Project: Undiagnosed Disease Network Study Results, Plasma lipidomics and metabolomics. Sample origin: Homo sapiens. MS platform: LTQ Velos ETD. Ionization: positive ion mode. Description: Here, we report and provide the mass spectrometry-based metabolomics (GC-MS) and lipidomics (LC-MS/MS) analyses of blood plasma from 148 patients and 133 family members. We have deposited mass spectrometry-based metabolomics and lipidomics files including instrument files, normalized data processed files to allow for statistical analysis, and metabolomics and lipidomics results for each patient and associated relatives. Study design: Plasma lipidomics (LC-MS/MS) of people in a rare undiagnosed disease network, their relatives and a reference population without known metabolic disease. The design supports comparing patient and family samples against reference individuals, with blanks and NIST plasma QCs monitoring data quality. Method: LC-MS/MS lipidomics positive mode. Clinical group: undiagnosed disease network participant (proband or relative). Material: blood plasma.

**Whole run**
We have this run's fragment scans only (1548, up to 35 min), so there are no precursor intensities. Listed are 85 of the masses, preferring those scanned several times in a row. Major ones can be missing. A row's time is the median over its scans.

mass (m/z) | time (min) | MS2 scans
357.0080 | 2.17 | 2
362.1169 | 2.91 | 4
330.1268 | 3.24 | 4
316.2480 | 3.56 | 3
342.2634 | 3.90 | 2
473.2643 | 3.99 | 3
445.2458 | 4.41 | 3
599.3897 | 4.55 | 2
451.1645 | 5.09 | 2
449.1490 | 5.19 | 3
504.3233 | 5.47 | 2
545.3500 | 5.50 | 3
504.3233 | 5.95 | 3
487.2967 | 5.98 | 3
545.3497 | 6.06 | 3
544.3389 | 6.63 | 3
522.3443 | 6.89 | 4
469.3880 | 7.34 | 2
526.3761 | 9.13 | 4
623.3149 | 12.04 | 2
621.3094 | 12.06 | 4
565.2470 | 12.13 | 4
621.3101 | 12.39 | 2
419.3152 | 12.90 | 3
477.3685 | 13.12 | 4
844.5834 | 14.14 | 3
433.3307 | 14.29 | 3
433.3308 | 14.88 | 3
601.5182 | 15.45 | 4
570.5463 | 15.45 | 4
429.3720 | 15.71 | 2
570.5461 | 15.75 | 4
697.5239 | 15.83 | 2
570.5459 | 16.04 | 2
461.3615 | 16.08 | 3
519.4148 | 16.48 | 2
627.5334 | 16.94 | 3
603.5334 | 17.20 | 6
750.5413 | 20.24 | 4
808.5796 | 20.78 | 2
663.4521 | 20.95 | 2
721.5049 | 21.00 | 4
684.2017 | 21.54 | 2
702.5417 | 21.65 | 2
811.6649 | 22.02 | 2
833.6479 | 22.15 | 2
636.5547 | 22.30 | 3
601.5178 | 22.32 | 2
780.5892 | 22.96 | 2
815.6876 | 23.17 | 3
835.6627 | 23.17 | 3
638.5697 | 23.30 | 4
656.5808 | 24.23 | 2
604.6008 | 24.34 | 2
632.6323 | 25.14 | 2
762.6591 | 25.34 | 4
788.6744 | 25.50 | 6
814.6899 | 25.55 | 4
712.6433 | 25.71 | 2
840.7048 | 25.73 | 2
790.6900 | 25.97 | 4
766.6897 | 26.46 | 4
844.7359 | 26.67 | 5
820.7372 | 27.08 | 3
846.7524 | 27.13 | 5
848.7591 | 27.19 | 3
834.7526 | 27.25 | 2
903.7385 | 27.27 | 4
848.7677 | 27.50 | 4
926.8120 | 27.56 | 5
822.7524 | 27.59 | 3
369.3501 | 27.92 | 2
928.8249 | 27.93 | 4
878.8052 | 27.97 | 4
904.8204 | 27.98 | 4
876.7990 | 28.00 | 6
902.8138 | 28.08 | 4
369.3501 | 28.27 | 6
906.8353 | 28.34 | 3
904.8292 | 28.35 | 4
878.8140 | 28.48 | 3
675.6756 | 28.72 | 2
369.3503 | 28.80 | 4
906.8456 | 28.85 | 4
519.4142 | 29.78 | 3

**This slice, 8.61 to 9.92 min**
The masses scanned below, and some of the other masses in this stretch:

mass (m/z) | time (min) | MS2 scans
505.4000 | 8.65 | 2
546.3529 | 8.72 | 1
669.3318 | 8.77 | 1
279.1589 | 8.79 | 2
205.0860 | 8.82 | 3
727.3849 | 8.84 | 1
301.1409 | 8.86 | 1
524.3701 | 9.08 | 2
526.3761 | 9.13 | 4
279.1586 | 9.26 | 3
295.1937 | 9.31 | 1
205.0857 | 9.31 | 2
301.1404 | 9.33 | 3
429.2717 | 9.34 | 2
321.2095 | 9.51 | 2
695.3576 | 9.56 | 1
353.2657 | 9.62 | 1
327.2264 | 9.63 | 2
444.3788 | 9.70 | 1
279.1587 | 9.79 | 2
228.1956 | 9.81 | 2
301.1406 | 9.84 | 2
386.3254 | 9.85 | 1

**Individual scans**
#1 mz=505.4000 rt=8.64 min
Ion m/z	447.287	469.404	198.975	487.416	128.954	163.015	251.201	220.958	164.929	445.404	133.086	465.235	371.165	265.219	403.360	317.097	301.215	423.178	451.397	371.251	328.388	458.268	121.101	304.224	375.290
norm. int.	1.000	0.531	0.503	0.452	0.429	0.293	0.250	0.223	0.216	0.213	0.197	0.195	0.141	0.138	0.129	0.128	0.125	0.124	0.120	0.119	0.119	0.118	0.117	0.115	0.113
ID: Small ions: 133.086 C6H13O3+, 121.101 C9H13+. Commonly read as 133.086 (polyethylene glycol unit), though other structures fit.

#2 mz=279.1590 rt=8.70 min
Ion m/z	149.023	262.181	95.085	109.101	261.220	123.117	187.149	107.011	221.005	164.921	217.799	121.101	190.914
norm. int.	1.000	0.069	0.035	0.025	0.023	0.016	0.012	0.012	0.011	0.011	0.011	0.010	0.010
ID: [M+H]+ of C16H22O4; a weak lead is Dibutyl phthalate, CCCCOC(=O)c1ccccc1C(=O)OCCCC or something close to it.
Annotated peaks:
- 149.023: C8H5O3+

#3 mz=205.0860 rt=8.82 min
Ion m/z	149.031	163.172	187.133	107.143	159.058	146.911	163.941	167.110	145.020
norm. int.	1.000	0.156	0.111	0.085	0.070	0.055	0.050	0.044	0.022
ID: Tentative composition C12H13O3+. A better scan would help confirm this. Some main peaks are unassigned, so the spectrum may be mixed.

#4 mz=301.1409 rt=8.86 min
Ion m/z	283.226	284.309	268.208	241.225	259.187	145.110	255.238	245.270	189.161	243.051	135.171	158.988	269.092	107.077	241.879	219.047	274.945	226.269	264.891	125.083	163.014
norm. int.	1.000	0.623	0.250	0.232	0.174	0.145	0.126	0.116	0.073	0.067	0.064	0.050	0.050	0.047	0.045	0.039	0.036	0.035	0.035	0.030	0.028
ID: Tentative composition C16H22NaO4+. A better scan would help confirm this. Some main peaks are unassigned, so the spectrum may be mixed.

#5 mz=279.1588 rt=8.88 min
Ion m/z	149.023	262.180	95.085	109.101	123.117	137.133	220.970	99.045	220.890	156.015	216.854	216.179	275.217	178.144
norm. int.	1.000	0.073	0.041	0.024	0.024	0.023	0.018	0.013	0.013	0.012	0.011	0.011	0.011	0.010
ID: [M+H]+ of C16H22O4; a weak lead is Dibutyl phthalate, CCCCOC(=O)c1ccccc1C(=O)OCCCC or something close to it. Class: Benzene and substituted derivatives.
Annotated peaks:
- 95.085: C7H11+
- 149.023: C8H5O3+

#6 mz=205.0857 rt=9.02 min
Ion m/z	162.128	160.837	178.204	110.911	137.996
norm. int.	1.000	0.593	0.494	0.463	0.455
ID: Tentative composition C12H13O3+. A better scan would help confirm this.

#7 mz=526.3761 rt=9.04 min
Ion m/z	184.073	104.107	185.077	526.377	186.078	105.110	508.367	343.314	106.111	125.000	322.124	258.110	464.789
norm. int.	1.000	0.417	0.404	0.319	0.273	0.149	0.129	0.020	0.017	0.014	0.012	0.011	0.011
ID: Composition C26H55NO7P+; not identified further. What was isolated is the M+2 isotope of that ion.

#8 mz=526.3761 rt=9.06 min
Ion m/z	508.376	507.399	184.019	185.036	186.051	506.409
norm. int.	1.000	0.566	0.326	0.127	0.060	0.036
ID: Tentative composition C26H55NO7P+. What was isolated is the M+2 isotope of that ion.

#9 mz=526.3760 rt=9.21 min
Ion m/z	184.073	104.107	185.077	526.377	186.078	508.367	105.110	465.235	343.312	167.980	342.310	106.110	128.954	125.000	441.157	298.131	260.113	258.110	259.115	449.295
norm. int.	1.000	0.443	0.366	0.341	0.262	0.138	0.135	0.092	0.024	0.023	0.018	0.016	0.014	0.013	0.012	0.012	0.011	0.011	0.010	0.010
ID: Composition C26H55NO7P+; not identified further. Class: Glycerophospholipids. What was isolated is the M+2 isotope of that ion.

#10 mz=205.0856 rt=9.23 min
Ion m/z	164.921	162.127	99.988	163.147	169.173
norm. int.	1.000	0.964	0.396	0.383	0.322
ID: Reads as inorganic or metal-containing ion. A better scan would help confirm this.

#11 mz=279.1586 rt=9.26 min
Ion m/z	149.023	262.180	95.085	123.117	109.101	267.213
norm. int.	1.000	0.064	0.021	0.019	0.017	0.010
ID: [M+H]+ of C16H22O4; a weak lead is Dibutyl phthalate, CCCCOC(=O)c1ccccc1C(=O)OCCCC or something close to it.
Annotated peaks:
- 149.023: C8H5O3+

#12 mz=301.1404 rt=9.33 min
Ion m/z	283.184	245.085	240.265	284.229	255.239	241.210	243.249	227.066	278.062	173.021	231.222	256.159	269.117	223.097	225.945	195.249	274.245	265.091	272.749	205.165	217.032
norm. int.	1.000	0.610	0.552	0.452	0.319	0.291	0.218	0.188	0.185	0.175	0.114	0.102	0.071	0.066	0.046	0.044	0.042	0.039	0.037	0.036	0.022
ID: Composition C16H22NaO4+; not identified further. This ion alone may not settle the call. Some main peaks are unassigned, so the spectrum may be mixed.

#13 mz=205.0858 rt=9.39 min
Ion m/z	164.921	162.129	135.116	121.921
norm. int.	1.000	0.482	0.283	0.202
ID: Tentative composition C12H13O3+. A better scan would help confirm this.

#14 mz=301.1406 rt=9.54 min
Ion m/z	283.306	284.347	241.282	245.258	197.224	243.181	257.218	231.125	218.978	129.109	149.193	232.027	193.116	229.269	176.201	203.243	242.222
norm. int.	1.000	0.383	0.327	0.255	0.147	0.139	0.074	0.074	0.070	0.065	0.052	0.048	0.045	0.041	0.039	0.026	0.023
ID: Composition C16H22NaO4+; not identified further. This ion alone may not settle the call. Some main peaks are unassigned, so the spectrum may be mixed.

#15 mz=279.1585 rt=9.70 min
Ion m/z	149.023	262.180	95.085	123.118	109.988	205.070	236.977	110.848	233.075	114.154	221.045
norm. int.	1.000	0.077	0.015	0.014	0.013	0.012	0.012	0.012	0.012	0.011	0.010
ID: Ion C16H23O4+, likely [M+H]+ of C16H22O4; structure open. A better scan would help confirm this.
Annotated peaks:
- 149.023: C8H5O3+
Chance of each structure for C16H22O4 [M+H]+:
- Dibutyl phthalate, CCCCOC(=O)c1ccccc1C(=O)OCCCC 0.29
- Diisobutyl phthalate, CC(C)COC(=O)c1ccccc1C(=O)OCC(C)C 0.05
- Octyl hydrogen phthalate, CCCCCCCCOC(=O)c1ccccc1C(=O)O 0.04
- other 0.62

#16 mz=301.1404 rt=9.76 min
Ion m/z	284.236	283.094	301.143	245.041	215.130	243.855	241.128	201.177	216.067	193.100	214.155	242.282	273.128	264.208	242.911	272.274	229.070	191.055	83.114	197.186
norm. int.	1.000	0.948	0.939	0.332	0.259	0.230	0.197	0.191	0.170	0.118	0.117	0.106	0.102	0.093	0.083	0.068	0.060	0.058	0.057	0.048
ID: Composition C16H22NaO4+; not identified further. This ion alone may not settle the call. Some main peaks are unassigned, so the spectrum may be mixed.

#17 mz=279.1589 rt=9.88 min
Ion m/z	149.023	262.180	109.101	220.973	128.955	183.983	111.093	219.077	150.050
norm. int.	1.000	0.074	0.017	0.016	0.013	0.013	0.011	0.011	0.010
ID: Ion C16H23O4+, likely [M+H]+ of C16H22O4; structure open. Class: Benzene and substituted derivatives.
Annotated peaks:
- 149.023: C8H5O3+

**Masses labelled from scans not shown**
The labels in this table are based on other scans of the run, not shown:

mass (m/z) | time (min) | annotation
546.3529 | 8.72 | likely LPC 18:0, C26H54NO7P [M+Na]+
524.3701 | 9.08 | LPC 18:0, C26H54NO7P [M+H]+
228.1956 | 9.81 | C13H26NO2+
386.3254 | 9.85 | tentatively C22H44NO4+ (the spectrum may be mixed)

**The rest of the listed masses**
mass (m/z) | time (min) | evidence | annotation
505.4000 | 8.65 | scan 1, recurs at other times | no label (perhaps background, or a peak's tail)
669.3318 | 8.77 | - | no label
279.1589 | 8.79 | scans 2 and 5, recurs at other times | tentatively Dibutyl phthalate or an isomer, C16H22O4 [M+H]+, usually a lab contaminant (perhaps background, or a peak's tail)
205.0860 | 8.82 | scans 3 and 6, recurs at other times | tentatively C12H13O3+ (the spectrum may be mixed) (perhaps background, or a peak's tail)
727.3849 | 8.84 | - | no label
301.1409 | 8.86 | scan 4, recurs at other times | tentatively C16H22NaO4+ (the spectrum may be mixed) (perhaps background, or a peak's tail)
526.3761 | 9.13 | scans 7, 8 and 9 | perhaps an isotope peak of C26H55NO7P+
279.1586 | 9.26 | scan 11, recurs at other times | tentatively Dibutyl phthalate or an isomer, C16H22O4 [M+H]+, usually a lab contaminant (perhaps background, or a peak's tail)
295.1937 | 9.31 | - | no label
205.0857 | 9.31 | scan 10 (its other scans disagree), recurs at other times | probably an inorganic or metal-containing ion (perhaps background, or a peak's tail)
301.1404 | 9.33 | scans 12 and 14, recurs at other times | probably C16H22NaO4+ (the spectrum may be mixed) (perhaps background, or a peak's tail)
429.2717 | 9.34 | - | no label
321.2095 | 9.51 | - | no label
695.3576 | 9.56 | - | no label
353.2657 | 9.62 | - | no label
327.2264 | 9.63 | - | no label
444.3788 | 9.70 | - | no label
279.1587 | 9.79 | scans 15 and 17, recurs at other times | probably C16H22O4 [M+H]+ (perhaps background, or a peak's tail)
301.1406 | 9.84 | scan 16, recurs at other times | probably C16H22NaO4+ (the spectrum may be mixed) (perhaps background, or a peak's tail)